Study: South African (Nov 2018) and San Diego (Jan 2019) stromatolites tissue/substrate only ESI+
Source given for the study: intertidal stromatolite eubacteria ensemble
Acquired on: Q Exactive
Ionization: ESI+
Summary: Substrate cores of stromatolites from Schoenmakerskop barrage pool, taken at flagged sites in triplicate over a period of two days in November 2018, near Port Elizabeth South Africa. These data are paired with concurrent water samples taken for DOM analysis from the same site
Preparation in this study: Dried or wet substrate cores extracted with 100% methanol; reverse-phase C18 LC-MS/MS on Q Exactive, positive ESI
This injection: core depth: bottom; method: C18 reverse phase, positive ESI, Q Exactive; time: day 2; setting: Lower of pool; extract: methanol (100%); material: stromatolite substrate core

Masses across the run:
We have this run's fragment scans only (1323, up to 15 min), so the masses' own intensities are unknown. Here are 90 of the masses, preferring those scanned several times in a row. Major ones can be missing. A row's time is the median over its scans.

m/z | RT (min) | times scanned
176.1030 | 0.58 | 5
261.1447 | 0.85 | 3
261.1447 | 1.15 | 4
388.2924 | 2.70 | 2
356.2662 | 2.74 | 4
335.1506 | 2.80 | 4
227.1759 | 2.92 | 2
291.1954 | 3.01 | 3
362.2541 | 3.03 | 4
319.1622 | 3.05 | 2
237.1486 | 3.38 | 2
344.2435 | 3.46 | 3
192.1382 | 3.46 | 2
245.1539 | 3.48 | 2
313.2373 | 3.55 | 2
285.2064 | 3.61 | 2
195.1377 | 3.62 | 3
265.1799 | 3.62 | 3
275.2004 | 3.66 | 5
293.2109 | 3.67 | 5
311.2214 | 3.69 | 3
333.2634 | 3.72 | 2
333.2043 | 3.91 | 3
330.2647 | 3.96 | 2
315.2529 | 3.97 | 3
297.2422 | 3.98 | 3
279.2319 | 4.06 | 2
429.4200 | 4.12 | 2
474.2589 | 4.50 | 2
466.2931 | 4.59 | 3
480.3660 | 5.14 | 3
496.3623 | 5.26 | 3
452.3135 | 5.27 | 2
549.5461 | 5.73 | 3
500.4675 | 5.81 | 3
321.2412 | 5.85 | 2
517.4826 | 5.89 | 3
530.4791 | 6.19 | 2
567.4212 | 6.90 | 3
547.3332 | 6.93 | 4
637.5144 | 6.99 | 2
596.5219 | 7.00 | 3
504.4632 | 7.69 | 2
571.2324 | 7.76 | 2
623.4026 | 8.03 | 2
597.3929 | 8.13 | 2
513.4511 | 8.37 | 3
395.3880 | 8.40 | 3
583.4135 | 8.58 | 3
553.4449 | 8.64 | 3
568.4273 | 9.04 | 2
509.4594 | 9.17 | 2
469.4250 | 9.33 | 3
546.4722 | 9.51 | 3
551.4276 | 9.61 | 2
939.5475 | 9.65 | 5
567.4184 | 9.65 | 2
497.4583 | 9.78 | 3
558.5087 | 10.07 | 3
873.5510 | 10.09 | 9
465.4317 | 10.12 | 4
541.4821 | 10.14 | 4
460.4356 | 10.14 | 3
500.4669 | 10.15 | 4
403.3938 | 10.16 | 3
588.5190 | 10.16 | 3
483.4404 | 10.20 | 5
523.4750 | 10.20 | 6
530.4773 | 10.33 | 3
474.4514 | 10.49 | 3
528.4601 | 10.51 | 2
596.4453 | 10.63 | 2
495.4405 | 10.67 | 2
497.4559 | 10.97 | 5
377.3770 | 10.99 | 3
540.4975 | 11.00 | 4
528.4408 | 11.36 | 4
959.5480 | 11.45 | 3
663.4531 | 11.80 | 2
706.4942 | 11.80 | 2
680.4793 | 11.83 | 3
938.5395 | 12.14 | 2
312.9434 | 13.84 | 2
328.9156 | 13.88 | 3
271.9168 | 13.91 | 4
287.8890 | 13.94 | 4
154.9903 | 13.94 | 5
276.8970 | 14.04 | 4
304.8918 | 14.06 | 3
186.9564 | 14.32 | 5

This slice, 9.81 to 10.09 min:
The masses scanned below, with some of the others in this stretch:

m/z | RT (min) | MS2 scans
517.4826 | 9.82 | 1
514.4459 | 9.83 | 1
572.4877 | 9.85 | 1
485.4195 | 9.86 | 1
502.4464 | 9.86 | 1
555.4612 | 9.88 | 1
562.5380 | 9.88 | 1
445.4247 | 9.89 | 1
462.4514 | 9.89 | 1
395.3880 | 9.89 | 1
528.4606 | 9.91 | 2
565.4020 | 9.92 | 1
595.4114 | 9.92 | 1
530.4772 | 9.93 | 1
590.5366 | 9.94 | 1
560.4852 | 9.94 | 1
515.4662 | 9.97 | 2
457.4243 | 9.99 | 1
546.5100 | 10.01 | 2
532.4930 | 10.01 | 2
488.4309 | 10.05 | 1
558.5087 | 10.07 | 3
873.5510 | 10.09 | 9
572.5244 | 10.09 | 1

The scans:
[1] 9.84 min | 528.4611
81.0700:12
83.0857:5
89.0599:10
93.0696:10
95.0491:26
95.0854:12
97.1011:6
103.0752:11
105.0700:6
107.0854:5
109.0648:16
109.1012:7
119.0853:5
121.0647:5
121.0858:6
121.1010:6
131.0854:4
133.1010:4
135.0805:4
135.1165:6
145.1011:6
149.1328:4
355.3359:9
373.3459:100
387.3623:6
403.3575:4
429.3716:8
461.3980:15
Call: Fragments with one fitting formula: 145.1011 C11H13+, 135.1165 C10H15+, 121.0647 C8H9O+, 109.1012 C8H13+, 109.0648 C7H9O+, 107.0854 C8H11+, 105.0700 C8H9+, 103.0752 C5H11O2+, 97.1011 C7H13+, 95.0854 C7H11+, 95.0491 C6H7O+, 93.0696 C7H9+, 89.0599 C4H9O2+, 81.0700 C6H9+. Formula candidates: C31H62NO5+ 0.25.

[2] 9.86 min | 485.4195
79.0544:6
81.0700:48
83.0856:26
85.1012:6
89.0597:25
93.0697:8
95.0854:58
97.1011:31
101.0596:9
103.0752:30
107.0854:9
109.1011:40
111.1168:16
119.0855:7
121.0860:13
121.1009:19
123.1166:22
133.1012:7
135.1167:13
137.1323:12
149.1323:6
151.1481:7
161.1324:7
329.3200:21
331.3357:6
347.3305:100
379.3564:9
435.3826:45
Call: Formula candidates: C29H57O5+ 0.93. If right, neutral C29H56O5, [M+H]+. If C29H57O5+: assigned ions: 435.3826 C28H51O3+, 379.3564 C25H47O2+, 161.1324 C12H17+, 151.1481 C11H19+, 149.1323 C11H17+, 137.1323 C10H17+, 135.1167 C10H15+, 133.1012 C10H13+, 123.1166 C9H15+, 119.0855 C9H11+, 111.1168 C8H15+, 109.1011 C8H13+, 107.0854 C8H11+, 103.0752 C5H11O2+, 101.0596 C5H9O2+, 97.1011 C7H13+, 95.0854 C7H11+, 93.0697 C7H9+, 85.1012 C6H13+, 83.0856 C6H11+, 81.0700 C6H9+, 79.0544 C6H7+.

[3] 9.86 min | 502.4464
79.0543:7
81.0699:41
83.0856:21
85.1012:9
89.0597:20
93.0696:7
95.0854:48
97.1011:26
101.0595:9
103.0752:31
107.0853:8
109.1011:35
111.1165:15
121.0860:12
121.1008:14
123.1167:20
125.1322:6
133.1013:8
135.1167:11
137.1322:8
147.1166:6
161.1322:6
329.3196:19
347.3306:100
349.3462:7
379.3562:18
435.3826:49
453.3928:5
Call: Ion formula probably C29H60NO5+. Confidence 0.57.
Peaks:
  79.0543: C6H7+
  81.0699: C6H9+
  83.0856: C6H11+
  85.1012: C6H13+
  93.0696: C7H9+
  95.0854: C7H11+
  97.1011: C7H13+
  101.0595: C5H9O2+
  103.0752: C5H11O2+
  107.0853: C8H11+
  109.1011: C8H13+
  111.1165: C8H15+
  123.1167: C9H15+
  125.1322: C9H17+
  133.1013: C10H13+
  135.1167: C10H15+
  137.1322: C10H17+
  147.1166: C11H15+
  161.1322: C12H17+
  435.3826: C28H51O3+
  453.3928: C28H53O4+

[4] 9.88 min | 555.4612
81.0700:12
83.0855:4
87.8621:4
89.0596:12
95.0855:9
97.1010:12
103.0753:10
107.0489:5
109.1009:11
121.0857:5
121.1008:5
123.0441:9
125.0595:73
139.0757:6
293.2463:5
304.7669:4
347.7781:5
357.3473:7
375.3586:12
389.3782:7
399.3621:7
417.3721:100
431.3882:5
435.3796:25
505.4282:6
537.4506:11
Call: Ion formula probably C33H63O6+. Confidence 0.58.
Candidates for C33H62O6 [M+H]+, with the chance of each:
  CCCCCCCCCCC(O)COCCOCC(O)CCCCCCCCCCCCC1=CC(C)OC1=O (0.21)
  something else (0.79)
Peaks:
  81.0700: C6H9+
  95.0855: C7H11+
  97.1010: C7H13+
  103.0753: C5H11O2+
  107.0489: C7H7O+
  109.1009: C8H13+
  123.0441: C7H7O2+
  125.0595: C7H9O2+
  139.0757: C8H11O2+
  293.2463: C19H33O2+
  389.3782: C27H49O+ (loss of C6H14O5)
  537.4506: C33H61O5+ (loss of H2O)

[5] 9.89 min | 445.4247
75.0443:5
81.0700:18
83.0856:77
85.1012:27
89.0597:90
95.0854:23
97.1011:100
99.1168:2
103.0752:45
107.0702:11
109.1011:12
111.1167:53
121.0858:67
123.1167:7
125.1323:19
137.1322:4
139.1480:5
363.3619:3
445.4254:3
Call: Formula candidates: C27H57O4+ 0.79. If right, neutral C27H56O4, [M+H]+. If C27H57O4+: fragments: 139.1480 C10H19+, 125.1323 C9H17+, 123.1167 C9H15+, 111.1167 C8H15+, 109.1011 C8H13+, 107.0702 C4H11O3+, 103.0752 C5H11O2+, 97.1011 C7H13+, 95.0854 C7H11+, 85.1012 C6H13+, 83.0856 C6H11+, 81.0700 C6H9+, 75.0443 C3H7O2+.

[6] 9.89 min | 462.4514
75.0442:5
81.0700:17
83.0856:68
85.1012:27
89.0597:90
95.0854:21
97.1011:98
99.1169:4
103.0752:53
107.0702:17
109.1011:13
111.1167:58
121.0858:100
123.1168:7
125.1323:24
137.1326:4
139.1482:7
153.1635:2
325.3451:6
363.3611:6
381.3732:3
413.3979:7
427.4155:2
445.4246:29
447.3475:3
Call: Losses from the precursor: NH3 to 445.4246. Fragments with one fitting formula: 139.1482 C10H19+, 125.1323 C9H17+, 123.1168 C9H15+, 111.1167 C8H15+, 109.1011 C8H13+, 107.0702 C4H11O3+, 103.0752 C5H11O2+, 97.1011 C7H13+, 95.0854 C7H11+, 89.0597 C4H9O2+, 85.1012 C6H13+, 83.0856 C6H11+, 81.0700 C6H9+, 75.0442 C3H7O2+.

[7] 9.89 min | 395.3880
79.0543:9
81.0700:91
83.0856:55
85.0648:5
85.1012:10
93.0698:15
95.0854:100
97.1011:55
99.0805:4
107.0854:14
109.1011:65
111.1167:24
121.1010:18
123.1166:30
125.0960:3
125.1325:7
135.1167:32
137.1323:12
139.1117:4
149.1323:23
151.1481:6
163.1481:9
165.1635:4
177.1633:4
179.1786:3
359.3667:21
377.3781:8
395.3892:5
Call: The ion is C26H51O2+. Confidence 1.00.
Peaks:
  79.0543: C6H7+
  81.0700: C6H9+
  83.0856: C6H11+
  85.0648: C5H9O+
  85.1012: C6H13+
  93.0698: C7H9+
  95.0854: C7H11+
  97.1011: C7H13+
  99.0805: C6H11O+
  107.0854: C8H11+
  109.1011: C8H13+
  111.1167: C8H15+
  123.1166: C9H15+
  125.1325: C9H17+
  135.1167: C10H15+
  137.1323: C10H17+
  149.1323: C11H17+
  151.1481: C11H19+
  163.1481: C12H19+
  359.3667: C26H47+ (loss of 2 H2O)
  377.3781: C26H49O+ (loss of H2O)
  395.3892: precursor

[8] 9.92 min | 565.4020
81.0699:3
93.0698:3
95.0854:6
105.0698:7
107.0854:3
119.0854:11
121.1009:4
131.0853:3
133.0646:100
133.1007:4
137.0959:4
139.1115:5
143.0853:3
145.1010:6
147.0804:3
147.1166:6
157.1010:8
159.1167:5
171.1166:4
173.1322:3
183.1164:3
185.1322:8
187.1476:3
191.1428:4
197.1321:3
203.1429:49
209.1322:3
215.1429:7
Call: Level 2: Canthaxanthin (Euglenanone) | C40H52O2 | [M+H]+ | O=C1CCC(C)(C)C(C=CC(C)=CC=CC(C)=CC=CC=C(C)C=CC=C(C)C=CC2=C(C)C(=O)CCC2(C)C)=C1C Regioisomers cannot be ruled out by MS2.
Peaks:
  81.0699: C6H9+
  93.0698: C7H9+
  95.0854: C7H11+
  105.0698: C8H9+
  107.0854: C8H11+
  119.0854: C9H11+
  131.0853: C10H11+
  133.0646: C9H9O+
  133.1007: C10H13+
  137.0959: C9H13O+
  139.1115: C9H15O+
  143.0853: C11H11+
  145.1010: C11H13+
  147.0804: C10H11O+
  147.1166: C11H15+
  157.1010: C12H13+
  159.1167: C12H15+
  171.1166: C13H15+
  173.1322: C13H17+
  183.1164: C14H15+
  185.1322: C14H17+
  187.1476: C14H19+
  191.1428: C13H19O+
  197.1321: C15H17+
  203.1429: C14H19O+
  209.1322: C16H17+
  215.1429: C15H19O+

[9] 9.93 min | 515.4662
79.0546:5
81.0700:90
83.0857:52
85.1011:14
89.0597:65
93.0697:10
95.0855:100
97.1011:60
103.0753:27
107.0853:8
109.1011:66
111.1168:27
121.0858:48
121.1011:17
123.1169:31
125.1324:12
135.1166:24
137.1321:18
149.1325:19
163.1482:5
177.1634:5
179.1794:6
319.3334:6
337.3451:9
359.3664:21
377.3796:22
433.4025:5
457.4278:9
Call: Formula candidates: C31H63O5+ 0.82. If right, neutral C31H62O5, [M+H]+. If C31H63O5+: assigned product ions: 433.4025 C29H53O2+, 179.1794 C13H23+, 177.1634 C13H21+, 163.1482 C12H19+, 149.1325 C11H17+, 137.1321 C10H17+, 135.1166 C10H15+, 125.1324 C9H17+, 123.1169 C9H15+, 111.1168 C8H15+, 109.1011 C8H13+, 107.0853 C8H11+, 103.0753 C5H11O2+, 97.1011 C7H13+, 95.0855 C7H11+, 93.0697 C7H9+, 85.1011 C6H13+, 83.0857 C6H11+, 81.0700 C6H9+, 79.0546 C6H7+.

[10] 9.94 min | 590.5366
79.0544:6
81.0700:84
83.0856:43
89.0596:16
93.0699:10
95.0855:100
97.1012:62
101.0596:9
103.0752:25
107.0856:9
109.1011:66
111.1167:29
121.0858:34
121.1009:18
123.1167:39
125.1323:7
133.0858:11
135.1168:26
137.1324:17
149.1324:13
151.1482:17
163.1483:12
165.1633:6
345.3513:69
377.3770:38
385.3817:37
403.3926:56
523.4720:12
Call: Fragments with one fitting formula: 165.1633 C12H21+, 163.1483 C12H19+, 151.1482 C11H19+, 149.1324 C11H17+, 137.1324 C10H17+, 135.1168 C10H15+, 133.0858 C6H13O3+, 125.1323 C9H17+, 123.1167 C9H15+, 111.1167 C8H15+, 109.1011 C8H13+, 107.0856 C8H11+, 103.0752 C5H11O2+, 101.0596 C5H9O2+, 97.1012 C7H13+, 95.0855 C7H11+, 93.0699 C7H9+, 89.0596 C4H9O2+, 83.0856 C6H11+, 81.0700 C6H9+, 79.0544 C6H7+.

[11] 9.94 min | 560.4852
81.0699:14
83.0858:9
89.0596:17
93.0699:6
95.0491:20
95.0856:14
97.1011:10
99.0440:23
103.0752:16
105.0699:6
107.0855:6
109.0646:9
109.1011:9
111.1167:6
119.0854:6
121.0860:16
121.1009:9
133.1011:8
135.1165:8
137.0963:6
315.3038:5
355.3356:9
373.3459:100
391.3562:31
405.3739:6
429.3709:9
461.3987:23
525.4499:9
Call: Fragments with one fitting formula: 137.0963 C9H13O+, 135.1165 C10H15+, 133.1011 C10H13+, 119.0854 C9H11+, 111.1167 C8H15+, 109.1011 C8H13+, 109.0646 C7H9O+, 107.0855 C8H11+, 105.0699 C8H9+, 103.0752 C5H11O2+, 99.0440 C5H7O2+, 97.1011 C7H13+, 95.0856 C7H11+, 95.0491 C6H7O+, 93.0699 C7H9+, 89.0596 C4H9O2+, 83.0858 C6H11+, 81.0699 C6H9+.

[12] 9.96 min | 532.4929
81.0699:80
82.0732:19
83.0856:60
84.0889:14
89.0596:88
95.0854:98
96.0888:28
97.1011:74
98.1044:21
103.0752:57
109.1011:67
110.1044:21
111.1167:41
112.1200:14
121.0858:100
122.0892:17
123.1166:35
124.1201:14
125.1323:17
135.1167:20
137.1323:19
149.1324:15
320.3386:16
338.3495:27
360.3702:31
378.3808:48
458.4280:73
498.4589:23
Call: Fragments with one fitting formula: 149.1324 C11H17+, 137.1323 C10H17+, 135.1167 C10H15+, 125.1323 C9H17+, 123.1166 C9H15+, 111.1167 C8H15+, 109.1011 C8H13+, 103.0752 C5H11O2+, 97.1011 C7H13+, 95.0854 C7H11+, 89.0596 C4H9O2+, 83.0856 C6H11+, 81.0699 C6H9+. Formula candidates: C31H66NO5+ 0.30.

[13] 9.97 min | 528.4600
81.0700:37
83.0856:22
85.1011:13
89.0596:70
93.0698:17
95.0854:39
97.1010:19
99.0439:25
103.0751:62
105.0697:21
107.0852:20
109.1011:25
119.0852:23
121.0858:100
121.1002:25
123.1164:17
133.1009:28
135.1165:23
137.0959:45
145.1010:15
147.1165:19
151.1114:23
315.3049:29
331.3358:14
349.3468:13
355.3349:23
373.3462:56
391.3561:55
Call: Fragments with one fitting formula: 151.1114 C10H15O+, 147.1165 C11H15+, 145.1010 C11H13+, 137.0959 C9H13O+, 135.1165 C10H15+, 133.1009 C10H13+, 123.1164 C9H15+, 119.0852 C9H11+, 109.1011 C8H13+, 107.0852 C8H11+, 105.0697 C8H9+, 103.0751 C5H11O2+, 99.0439 C5H7O2+, 97.1010 C7H13+, 95.0854 C7H11+, 93.0698 C7H9+, 89.0596 C4H9O2+, 85.1011 C6H13+, 83.0856 C6H11+, 81.0700 C6H9+.

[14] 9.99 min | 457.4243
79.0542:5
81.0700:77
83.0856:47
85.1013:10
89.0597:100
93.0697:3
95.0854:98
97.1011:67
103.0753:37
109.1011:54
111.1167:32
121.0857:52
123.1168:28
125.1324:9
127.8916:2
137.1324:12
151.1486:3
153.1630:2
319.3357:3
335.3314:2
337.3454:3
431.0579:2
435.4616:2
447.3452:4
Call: Ion formula probably C28H57O4+. Confidence 0.60.
Peaks:
  79.0542: C6H7+
  81.0700: C6H9+
  83.0856: C6H11+
  85.1013: C6H13+
  95.0854: C7H11+
  97.1011: C7H13+
  103.0753: C5H11O2+
  109.1011: C8H13+
  111.1167: C8H15+
  123.1168: C9H15+
  125.1324: C9H17+
  137.1324: C10H17+

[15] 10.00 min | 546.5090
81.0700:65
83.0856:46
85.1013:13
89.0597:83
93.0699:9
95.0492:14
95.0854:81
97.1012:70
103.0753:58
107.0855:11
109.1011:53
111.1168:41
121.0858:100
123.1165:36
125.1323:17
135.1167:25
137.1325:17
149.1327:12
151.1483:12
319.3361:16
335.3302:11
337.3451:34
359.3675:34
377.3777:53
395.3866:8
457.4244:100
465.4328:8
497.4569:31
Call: Formula candidates: C32H68NO5+ 0.68. If right, neutral C32H64O5, [M+NH4]+. If C32H68NO5+: assigned product ions: 497.4569 C31H61O4+, 457.4244 C28H57O4+, 151.1483 C11H19+, 149.1327 C11H17+, 137.1325 C10H17+, 135.1167 C10H15+, 125.1323 C9H17+, 123.1165 C9H15+, 111.1168 C8H15+, 109.1011 C8H13+, 107.0855 C8H11+, 103.0753 C5H11O2+, 97.1012 C7H13+, 95.0854 C7H11+, 95.0492 C6H7O+, 93.0699 C7H9+, 85.1013 C6H13+, 83.0856 C6H11+, 81.0700 C6H9+.

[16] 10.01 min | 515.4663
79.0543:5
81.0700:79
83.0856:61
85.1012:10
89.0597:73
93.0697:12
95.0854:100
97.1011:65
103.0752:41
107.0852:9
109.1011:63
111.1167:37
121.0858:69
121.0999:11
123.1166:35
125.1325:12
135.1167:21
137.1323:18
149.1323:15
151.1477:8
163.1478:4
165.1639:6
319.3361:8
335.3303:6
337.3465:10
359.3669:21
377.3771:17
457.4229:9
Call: C31H63O5+ fits the precursor's mass; [M+H]+ of C31H62O5. Structure not assigned.
Peaks:
  79.0543: C6H7+
  81.0700: C6H9+
  83.0856: C6H11+
  85.1012: C6H13+
  93.0697: C7H9+
  95.0854: C7H11+
  97.1011: C7H13+
  103.0752: C5H11O2+
  107.0852: C8H11+
  109.1011: C8H13+
  111.1167: C8H15+
  123.1166: C9H15+
  125.1325: C9H17+
  135.1167: C10H15+
  137.1323: C10H17+
  149.1323: C11H17+
  151.1477: C11H19+
  163.1478: C12H19+
  165.1639: C12H21+
  337.3465: C23H45O+ (loss of C8H18O4)

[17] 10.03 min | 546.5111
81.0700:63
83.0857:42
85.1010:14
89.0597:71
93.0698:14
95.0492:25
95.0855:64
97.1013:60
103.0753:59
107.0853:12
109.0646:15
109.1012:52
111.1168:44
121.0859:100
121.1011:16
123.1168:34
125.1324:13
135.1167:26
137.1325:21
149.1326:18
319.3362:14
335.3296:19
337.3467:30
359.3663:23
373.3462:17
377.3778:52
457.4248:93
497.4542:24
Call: Fragments with one fitting formula: 149.1326 C11H17+, 137.1325 C10H17+, 135.1167 C10H15+, 125.1324 C9H17+, 123.1168 C9H15+, 111.1168 C8H15+, 109.1012 C8H13+, 109.0646 C7H9O+, 107.0853 C8H11+, 103.0753 C5H11O2+, 97.1013 C7H13+, 95.0855 C7H11+, 95.0492 C6H7O+, 93.0698 C7H9+, 89.0597 C4H9O2+, 85.1010 C6H13+, 83.0857 C6H11+, 81.0700 C6H9+.

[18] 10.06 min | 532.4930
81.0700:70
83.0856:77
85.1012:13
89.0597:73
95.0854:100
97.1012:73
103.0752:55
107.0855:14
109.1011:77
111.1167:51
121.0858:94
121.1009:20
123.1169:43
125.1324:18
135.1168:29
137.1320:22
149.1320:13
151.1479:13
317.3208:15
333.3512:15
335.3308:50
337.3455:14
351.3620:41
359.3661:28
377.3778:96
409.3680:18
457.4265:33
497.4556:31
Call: Comes out with scan 16, and the two masses fit one molecule, C31H62O5, as [M+H]+ there and [M+NH4]+ here. So this ion is probably C31H66NO5+.
Peaks:
  81.0700: C6H9+
  83.0856: C6H11+
  85.1012: C6H13+
  95.0854: C7H11+
  97.1012: C7H13+
  103.0752: C5H11O2+
  107.0855: C8H11+
  109.1011: C8H13+
  111.1167: C8H15+
  123.1169: C9H15+
  125.1324: C9H17+
  135.1168: C10H15+
  137.1320: C10H17+
  149.1320: C11H17+
  151.1479: C11H19+
  457.4265: C28H57O4+ (loss of C3H9NO)
  497.4556: C31H61O4+ (loss of H2O + NH3)

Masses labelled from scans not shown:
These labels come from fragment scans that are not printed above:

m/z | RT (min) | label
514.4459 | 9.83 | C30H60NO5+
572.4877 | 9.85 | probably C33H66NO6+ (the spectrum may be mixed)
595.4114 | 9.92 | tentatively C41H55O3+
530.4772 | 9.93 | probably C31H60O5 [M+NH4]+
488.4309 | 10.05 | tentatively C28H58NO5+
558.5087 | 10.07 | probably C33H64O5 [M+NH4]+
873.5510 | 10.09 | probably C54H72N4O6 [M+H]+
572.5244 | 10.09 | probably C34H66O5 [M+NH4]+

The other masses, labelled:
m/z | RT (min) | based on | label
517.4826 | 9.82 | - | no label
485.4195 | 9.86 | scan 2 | no label
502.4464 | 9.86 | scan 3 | tentatively C29H60NO5+
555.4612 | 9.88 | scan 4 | tentatively C33H63O6+
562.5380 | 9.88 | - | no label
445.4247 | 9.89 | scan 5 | no label
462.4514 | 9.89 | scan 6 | no label
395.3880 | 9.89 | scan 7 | C26H51O2+
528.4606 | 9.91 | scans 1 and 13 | no label
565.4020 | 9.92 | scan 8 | putatively Canthaxanthin (Euglenanone), C40H52O2 [M+H]+
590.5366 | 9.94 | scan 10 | no label
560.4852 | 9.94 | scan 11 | no label
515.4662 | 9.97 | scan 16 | probably C31H62O5 [M+H]+
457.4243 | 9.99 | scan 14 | tentatively C28H57O4+
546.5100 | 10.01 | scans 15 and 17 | no label
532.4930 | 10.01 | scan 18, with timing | probably [M+NH4]+ of the molecule that gives 515.4662 (C31H62O5)

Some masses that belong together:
- At 9.97 min, 2 masses probably come from one molecule, C31H62O5: 515.4662 [M+H]+ and 532.4930 [M+NH4]+.